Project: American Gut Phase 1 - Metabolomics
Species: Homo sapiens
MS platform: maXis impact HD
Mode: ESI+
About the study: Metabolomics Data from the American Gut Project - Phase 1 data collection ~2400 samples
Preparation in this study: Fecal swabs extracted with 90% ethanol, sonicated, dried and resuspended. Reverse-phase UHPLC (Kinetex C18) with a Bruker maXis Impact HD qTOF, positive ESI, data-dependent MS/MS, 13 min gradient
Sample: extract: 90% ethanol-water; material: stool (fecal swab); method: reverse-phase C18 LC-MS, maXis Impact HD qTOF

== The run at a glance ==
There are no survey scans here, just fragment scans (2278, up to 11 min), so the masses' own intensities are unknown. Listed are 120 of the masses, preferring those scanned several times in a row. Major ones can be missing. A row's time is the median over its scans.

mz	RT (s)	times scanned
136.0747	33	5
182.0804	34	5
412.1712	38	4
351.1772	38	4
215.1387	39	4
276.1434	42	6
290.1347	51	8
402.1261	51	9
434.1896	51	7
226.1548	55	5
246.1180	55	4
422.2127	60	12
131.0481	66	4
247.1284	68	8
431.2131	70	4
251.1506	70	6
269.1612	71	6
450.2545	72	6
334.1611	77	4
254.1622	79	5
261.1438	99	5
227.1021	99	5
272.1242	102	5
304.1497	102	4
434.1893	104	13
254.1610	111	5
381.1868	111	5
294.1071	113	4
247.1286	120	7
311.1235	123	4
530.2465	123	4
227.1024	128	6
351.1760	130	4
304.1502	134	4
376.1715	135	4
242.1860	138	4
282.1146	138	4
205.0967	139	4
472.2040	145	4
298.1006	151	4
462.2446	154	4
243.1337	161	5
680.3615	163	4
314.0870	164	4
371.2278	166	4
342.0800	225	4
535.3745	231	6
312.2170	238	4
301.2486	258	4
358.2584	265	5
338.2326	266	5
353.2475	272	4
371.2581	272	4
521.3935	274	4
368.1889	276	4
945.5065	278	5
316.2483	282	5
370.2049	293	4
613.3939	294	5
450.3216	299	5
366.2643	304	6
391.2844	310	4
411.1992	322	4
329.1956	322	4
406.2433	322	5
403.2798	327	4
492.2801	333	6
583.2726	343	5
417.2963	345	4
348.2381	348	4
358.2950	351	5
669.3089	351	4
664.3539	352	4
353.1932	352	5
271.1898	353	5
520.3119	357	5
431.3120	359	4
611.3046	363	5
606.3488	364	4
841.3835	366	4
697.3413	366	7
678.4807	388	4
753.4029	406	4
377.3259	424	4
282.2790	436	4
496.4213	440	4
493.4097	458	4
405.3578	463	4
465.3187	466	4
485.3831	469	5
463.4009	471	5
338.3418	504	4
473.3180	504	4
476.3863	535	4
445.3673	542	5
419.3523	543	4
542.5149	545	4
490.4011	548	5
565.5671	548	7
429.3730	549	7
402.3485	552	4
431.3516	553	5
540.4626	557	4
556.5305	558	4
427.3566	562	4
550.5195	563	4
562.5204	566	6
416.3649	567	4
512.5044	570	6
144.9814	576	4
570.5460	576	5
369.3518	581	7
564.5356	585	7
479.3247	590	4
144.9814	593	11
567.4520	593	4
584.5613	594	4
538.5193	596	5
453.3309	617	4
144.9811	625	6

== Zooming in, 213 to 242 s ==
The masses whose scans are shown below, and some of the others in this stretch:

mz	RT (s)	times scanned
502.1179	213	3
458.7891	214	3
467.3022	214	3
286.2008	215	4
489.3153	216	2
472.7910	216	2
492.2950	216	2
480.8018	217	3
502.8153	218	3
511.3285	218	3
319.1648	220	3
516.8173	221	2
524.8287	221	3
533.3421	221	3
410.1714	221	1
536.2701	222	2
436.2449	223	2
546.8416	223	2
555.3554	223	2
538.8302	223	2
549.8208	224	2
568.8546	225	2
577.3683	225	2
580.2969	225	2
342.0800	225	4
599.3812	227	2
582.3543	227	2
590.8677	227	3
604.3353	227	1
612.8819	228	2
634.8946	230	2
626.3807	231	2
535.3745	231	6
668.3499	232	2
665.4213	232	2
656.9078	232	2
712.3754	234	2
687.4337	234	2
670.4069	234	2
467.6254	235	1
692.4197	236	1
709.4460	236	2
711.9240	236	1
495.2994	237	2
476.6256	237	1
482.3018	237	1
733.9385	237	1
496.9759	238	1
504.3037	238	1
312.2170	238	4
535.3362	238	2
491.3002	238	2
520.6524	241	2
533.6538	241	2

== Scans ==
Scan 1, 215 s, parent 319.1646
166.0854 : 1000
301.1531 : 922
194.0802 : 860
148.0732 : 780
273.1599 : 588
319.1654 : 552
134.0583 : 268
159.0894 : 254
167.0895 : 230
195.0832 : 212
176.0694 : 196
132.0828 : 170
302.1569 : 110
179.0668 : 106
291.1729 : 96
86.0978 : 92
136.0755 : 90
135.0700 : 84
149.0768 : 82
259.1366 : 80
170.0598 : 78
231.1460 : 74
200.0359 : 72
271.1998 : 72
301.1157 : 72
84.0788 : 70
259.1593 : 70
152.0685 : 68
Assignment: Precursor loses H2O to 301.1531. Best ion formula, uncertain: C17H23N2O4+. This scan alone may not settle the call. Confidence 0.69.

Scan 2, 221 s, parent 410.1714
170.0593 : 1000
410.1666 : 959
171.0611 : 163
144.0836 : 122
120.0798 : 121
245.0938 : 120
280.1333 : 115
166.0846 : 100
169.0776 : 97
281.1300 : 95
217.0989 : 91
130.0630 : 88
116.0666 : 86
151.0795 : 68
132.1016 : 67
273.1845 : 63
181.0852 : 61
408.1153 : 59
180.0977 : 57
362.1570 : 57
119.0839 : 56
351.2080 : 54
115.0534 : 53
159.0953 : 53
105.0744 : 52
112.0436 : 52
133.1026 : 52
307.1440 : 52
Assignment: By mass alone: 132.1016 C6H14NO2+, 120.0798 C8H10N+, 115.0534 C9H7+. No formula scored well. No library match.

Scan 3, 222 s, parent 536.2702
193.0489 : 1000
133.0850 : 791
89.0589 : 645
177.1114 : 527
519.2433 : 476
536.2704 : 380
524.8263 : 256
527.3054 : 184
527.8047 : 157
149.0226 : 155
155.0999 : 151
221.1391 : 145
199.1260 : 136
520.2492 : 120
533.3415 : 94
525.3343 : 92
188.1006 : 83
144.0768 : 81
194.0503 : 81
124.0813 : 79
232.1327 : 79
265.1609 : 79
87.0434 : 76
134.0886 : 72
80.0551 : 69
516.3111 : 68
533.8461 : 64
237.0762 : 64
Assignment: Ion C24H42NO12+, likely [M+NH4]+ of C24H38O12; structure open. Confidence 0.95.
Structure candidates for C24H38O12 [M+NH4]+, most likely first: O=C(O)c1ccccc1C(=O)OCCOCCOCCOCCOCCOCCOCCOCCO (in silico): 19%; O=C(OCCOCCOCCOCCO)c1ccccc1C(=O)OCCOCCOCCOCCO: 5%; something else: 76%

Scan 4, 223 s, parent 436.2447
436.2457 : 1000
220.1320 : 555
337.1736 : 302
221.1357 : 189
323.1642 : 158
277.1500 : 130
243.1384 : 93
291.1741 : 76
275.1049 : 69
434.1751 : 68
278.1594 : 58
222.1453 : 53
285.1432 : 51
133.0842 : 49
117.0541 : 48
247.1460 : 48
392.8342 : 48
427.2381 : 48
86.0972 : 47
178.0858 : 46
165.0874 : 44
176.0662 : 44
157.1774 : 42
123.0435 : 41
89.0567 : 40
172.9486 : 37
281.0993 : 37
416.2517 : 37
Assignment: By mass alone: 123.0435 C7H7O2+, 117.0541 C5H9O3+. No formula scored well. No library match.

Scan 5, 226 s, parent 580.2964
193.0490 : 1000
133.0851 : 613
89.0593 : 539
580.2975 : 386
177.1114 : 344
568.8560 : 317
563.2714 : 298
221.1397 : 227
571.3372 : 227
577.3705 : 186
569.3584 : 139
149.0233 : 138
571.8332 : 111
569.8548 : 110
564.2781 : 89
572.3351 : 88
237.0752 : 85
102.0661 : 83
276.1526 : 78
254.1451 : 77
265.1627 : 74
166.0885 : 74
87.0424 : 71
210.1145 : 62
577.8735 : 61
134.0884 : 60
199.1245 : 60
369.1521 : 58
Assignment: Fragment formulas: 193.0490 C10H9O4+, 177.1114 C8H17O4+, 133.0851 C6H13O3+, 89.0593 C4H9O2+. Best ion formula, uncertain: C26H46NO13+. Confidence 0.67.

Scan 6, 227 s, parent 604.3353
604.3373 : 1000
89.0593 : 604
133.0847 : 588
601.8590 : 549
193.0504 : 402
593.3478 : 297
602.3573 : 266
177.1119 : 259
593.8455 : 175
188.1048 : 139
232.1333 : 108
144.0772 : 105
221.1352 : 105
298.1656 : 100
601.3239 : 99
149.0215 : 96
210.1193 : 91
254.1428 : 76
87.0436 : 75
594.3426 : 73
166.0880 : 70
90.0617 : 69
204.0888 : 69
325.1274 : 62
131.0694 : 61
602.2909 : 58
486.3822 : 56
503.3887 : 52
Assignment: By mass alone: 89.0593 C4H9O2+, 87.0436 C4H7O2+. Often a marker: 89.0593 (polyethylene glycol unit); isomers are possible. No formula scored well. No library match.

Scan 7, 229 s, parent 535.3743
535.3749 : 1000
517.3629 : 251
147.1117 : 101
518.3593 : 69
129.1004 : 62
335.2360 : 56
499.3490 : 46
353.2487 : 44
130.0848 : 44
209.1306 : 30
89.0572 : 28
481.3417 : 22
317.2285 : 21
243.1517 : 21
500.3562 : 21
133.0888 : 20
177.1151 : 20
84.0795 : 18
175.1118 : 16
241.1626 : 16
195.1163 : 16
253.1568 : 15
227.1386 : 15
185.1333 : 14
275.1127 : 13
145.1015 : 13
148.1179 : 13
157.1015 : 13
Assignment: Assigned product ions: 517.3629 C30H49N2O5+, 499.3490 C30H47N2O4+, 147.1117 C6H15N2O2+. Ion C30H51N2O6+, likely [M+H]+ of C30H50N2O6; structure open. Confidence 0.92. Likely class: Steroids and steroid derivatives.
Structure candidates for C30H50N2O6 [M+H]+, most likely first: CC(CCC(=O)NC(CCCCN)C(=O)O)C1CCC2C3C(=O)CC4CC(O)CCC4(C)C3CC(O)C12C (in silico): 18%; something else: 82%

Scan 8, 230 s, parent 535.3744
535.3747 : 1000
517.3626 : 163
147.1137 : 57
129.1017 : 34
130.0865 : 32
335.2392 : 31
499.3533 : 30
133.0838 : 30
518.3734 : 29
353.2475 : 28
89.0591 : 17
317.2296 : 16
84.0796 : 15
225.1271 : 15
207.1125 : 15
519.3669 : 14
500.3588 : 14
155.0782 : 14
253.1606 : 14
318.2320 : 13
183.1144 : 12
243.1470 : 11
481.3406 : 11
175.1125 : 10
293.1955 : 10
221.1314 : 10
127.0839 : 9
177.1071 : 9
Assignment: Peaks explained: 517.3626 C30H49N2O5+, 129.1017 C6H13N2O+. Ion C30H51N2O6+, likely [M+H]+ of C30H50N2O6; structure open. Confidence 0.91.
Structure candidates for C30H50N2O6 [M+H]+, most likely first: CC(CCC(=O)NC(CCCCN)C(=O)O)C1CCC2C3C(=O)CC4CC(O)CCC4(C)C3CC(O)C12C (in silico): 18%; something else: 82%

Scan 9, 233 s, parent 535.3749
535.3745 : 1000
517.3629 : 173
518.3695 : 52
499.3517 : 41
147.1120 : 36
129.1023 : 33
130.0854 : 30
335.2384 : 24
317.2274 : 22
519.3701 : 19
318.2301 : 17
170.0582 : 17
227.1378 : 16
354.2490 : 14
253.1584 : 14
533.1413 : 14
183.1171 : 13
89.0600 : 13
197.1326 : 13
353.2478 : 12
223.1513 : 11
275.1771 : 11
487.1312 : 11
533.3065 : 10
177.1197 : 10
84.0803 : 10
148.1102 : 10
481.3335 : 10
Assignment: Ion C30H51N2O6+, likely [M+H]+ of C30H50N2O6; structure open. Confidence 0.91. Likely class: Steroids and steroid derivatives.
Structure candidates for C30H50N2O6 [M+H]+, most likely first: CC(CCC(=O)NC(CCCCN)C(=O)O)C1CCC2C3C(=O)CC4CC(O)CCC4(C)C3CC(O)C12C (in silico): 18%; something else: 82%

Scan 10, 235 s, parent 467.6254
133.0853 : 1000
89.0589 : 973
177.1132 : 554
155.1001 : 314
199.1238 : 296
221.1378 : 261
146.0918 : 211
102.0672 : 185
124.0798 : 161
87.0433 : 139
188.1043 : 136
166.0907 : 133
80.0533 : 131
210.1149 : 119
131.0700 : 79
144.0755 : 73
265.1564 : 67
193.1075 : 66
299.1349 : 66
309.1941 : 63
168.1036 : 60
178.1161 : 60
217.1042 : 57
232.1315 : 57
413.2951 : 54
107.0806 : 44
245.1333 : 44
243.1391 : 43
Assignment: By mass alone: 144.0755 C5H10N3O2+, 133.0853 C6H13O3+, 131.0700 C6H11O3+, 89.0589 C4H9O2+, 87.0433 C4H7O2+. Often a marker: 133.0853 (polyethylene glycol unit), 89.0589 (polyethylene glycol unit); isomers are possible. No formula scored well. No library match.

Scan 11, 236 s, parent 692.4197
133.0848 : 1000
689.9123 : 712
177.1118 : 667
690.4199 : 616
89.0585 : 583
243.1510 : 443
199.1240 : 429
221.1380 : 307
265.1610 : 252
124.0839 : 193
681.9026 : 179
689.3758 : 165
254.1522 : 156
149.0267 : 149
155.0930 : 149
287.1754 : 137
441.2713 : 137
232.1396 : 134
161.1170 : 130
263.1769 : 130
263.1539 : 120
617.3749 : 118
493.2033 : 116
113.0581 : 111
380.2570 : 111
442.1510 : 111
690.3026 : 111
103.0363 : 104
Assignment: Best ion formula, uncertain: C34H62NO13+. This scan alone may not settle the call.

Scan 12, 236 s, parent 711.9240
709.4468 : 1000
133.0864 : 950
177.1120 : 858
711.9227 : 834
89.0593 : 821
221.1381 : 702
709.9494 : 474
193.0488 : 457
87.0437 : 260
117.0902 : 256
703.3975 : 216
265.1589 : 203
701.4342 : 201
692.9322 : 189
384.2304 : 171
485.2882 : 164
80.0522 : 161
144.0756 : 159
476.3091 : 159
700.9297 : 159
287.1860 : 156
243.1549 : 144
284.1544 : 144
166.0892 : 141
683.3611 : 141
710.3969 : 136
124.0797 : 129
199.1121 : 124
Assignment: By mass alone: 144.0756 C5H10N3O2+, 89.0593 C4H9O2+, 87.0437 C4H7O2+. Often a marker: 89.0593 (polyethylene glycol unit); isomers are possible. No formula scored well. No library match.

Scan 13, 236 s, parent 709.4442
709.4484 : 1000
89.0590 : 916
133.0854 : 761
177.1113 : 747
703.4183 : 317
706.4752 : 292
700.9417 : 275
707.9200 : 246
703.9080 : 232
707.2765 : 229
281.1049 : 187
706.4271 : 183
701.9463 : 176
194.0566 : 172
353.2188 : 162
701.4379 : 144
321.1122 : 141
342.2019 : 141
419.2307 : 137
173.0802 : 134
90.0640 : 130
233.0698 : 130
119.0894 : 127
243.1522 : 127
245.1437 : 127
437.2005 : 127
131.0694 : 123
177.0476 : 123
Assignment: By mass alone: 133.0854 C6H13O3+, 89.0590 C4H9O2+. Often a marker: 133.0854 (polyethylene glycol unit), 89.0590 (polyethylene glycol unit); isomers are possible. No formula scored well. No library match.

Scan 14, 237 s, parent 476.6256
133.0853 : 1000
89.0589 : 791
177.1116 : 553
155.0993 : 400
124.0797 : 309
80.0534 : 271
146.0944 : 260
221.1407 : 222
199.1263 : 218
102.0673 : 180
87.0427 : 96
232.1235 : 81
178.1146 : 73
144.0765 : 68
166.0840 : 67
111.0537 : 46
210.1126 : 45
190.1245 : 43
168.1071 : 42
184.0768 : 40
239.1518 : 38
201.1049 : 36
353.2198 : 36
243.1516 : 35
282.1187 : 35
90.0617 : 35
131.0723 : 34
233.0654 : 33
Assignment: By mass alone: 133.0853 C6H13O3+, 89.0589 C4H9O2+. Often a marker: 133.0853 (polyethylene glycol unit), 89.0589 (polyethylene glycol unit); isomers are possible. No formula scored well. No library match.

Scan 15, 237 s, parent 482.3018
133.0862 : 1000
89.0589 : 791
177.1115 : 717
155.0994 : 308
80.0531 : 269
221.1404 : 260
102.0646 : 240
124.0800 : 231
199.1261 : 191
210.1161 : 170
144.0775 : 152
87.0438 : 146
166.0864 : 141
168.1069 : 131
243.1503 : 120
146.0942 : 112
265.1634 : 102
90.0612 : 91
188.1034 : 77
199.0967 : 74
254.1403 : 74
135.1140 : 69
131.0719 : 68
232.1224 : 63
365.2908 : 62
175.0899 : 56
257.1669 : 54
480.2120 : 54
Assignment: By mass alone: 89.0589 C4H9O2+, 87.0438 C4H7O2+. Often a marker: 89.0589 (polyethylene glycol unit); isomers are possible. No formula scored well. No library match.

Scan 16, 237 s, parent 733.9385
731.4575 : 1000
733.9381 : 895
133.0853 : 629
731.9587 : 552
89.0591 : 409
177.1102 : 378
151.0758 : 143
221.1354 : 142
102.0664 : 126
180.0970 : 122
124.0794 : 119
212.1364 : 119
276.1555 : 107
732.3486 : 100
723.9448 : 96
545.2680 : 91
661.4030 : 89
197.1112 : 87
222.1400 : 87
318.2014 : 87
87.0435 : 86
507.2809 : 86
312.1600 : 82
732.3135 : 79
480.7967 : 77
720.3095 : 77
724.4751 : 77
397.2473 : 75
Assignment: By mass alone: 133.0853 C6H13O3+, 89.0591 C4H9O2+, 87.0435 C4H7O2+. Often a marker: 133.0853 (polyethylene glycol unit), 89.0591 (polyethylene glycol unit); isomers are possible. No formula scored well. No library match.

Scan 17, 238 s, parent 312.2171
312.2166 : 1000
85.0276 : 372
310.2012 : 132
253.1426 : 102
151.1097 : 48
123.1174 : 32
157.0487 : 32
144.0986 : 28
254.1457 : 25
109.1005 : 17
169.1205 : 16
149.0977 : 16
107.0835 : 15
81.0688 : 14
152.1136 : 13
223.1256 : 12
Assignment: Peaks explained: 253.1426 C14H21O4+, 157.0487 C7H9O4+, 85.0276 C4H5O2+. Ion formula C17H30NO4+; adduct and structure open. Confidence 1.00. Likely class: Fatty Acyls.

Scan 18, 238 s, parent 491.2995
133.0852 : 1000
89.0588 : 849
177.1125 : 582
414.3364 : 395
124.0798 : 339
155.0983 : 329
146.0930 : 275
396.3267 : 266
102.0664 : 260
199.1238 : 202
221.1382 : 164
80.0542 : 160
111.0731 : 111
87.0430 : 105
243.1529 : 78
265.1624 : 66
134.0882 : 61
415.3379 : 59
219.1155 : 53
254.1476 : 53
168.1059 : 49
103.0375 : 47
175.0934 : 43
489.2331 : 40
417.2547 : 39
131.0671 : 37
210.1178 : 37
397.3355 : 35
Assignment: By mass alone: 89.0588 C4H9O2+, 87.0430 C4H7O2+. Often a marker: 89.0588 (polyethylene glycol unit); isomers are possible. No formula scored well. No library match.

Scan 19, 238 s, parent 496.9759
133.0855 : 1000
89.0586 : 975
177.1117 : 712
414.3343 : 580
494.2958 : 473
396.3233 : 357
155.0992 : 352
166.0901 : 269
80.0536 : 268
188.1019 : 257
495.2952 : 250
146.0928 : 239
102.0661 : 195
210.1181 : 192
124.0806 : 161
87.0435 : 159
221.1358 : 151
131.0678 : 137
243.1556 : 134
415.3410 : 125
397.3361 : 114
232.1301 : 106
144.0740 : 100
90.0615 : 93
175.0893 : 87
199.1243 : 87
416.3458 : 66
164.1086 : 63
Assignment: By mass alone: 133.0855 C6H13O3+, 89.0586 C4H9O2+, 87.0435 C4H7O2+. Often a marker: 133.0855 (polyethylene glycol unit), 89.0586 (polyethylene glycol unit); isomers are possible. No formula scored well. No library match.

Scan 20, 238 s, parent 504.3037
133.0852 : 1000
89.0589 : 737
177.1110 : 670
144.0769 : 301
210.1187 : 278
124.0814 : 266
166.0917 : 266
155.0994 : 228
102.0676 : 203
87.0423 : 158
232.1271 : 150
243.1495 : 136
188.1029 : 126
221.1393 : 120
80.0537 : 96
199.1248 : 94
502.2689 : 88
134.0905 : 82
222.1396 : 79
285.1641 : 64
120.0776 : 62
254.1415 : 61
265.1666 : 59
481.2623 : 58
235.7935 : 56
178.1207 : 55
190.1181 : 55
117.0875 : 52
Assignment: Best ion formula, uncertain: C21H46NO12+. This scan alone may not settle the call. Confidence 0.72.

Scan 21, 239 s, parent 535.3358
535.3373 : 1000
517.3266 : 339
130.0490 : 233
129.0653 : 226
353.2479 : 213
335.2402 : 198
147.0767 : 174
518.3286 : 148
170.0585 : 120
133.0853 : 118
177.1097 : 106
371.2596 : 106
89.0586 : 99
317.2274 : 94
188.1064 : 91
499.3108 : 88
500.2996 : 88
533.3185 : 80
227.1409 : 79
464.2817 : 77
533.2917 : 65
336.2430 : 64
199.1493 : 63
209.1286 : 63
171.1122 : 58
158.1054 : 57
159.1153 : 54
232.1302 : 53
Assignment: Precursor loses 2 H2O to 499.3108. Best ion formula, uncertain: C29H47N2O7+. Confidence 0.60.

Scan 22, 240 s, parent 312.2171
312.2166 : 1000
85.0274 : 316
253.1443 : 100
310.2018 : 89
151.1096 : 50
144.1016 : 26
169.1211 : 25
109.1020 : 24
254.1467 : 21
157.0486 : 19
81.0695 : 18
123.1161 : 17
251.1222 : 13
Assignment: Peaks explained: 169.1211 C10H17O2+, 157.0486 C7H9O4+, 144.1016 C7H14NO2+, 123.1161 C9H15+, 85.0274 C4H5O2+, 81.0695 C6H9+. Fragments are those of a acylcarnitine. Mass fits CAR 10:2, C17H29NO4, as [M+H]+.

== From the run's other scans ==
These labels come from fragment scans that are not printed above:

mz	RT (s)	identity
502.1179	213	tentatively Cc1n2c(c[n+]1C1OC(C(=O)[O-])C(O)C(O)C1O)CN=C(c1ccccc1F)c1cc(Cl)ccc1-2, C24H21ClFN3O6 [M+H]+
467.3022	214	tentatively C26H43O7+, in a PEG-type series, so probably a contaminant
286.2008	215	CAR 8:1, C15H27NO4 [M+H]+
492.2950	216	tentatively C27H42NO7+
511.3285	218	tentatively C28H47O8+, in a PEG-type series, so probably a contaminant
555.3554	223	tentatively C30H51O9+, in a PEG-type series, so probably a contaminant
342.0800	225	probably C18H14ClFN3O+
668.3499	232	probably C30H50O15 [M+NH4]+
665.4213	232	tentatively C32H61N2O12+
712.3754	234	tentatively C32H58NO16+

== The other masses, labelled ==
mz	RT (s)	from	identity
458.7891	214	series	probably a PEG-type polymer or detergent, in a series with steps of C2H4O
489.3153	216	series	probably a PEG-type polymer or detergent, in a series with steps of C2H4O
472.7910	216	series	probably a PEG-type polymer or detergent, in a series with steps of C2H4O
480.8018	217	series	probably a PEG-type polymer or detergent, in a series with steps of C2H4O
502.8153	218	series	probably a PEG-type polymer or detergent, in a series with steps of C2H4O
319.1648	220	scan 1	tentatively C17H23N2O4+
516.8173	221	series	probably a PEG-type polymer or detergent, in a series with steps of C2H4O
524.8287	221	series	probably a PEG-type polymer or detergent, in a series with steps of C2H4O
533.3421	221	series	probably a PEG-type polymer or detergent, in a series with steps of C2H4O
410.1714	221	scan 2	unknown
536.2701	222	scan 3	probably C24H38O12 [M+NH4]+
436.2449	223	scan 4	unknown
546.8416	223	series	probably a PEG-type polymer or detergent, in a series with steps of C2H4O
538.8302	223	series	probably a PEG-type polymer or detergent, in a series with steps of C2H4O
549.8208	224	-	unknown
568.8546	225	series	probably a PEG-type polymer or detergent, in a series with steps of C2H4O
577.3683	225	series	probably a PEG-type polymer or detergent, in a series with steps of C2H4O
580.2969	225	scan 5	tentatively C26H46NO13+
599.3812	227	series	probably a PEG-type polymer or detergent, in a series with steps of C2H4O
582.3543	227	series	probably a PEG-type polymer or detergent, in a series with steps of C2H4O
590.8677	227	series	probably a PEG-type polymer or detergent, in a series with steps of C2H4O
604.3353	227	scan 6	unknown
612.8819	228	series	probably a PEG-type polymer or detergent, in a series with steps of C2H4O
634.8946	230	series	probably a PEG-type polymer or detergent, in a series with steps of C2H4O
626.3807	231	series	probably a PEG-type polymer or detergent, in a series with steps of C2H4O
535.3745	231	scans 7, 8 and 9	probably C30H50N2O6 [M+H]+
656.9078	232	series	probably a PEG-type polymer or detergent, in a series with steps of C2H4O
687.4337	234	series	probably a PEG-type polymer or detergent, in a series with steps of C2H4O
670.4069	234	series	probably a PEG-type polymer or detergent, in a series with steps of C2H4O
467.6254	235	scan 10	unknown
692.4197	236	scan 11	tentatively C34H62NO13+, in a PEG-type series, so probably a contaminant
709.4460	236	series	probably a PEG-type polymer or detergent, in a series with steps of C2H4O
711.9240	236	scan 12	unknown
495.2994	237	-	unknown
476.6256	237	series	probably a PEG-type polymer or detergent, in a series with steps of C2H4O
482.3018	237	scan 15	unknown
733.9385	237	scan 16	unknown
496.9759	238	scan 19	unknown
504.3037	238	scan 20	tentatively C21H46NO12+, in a PEG-type series, so probably a contaminant
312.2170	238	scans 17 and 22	CAR 10:2, C17H29NO4 [M+H]+
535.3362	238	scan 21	tentatively C29H47N2O7+
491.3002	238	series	probably a PEG-type polymer or detergent, in a series with steps of C2H4O
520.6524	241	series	probably a PEG-type polymer or detergent, in a series with steps of C2H4O
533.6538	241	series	probably a PEG-type polymer or detergent, in a series with steps of C2H4O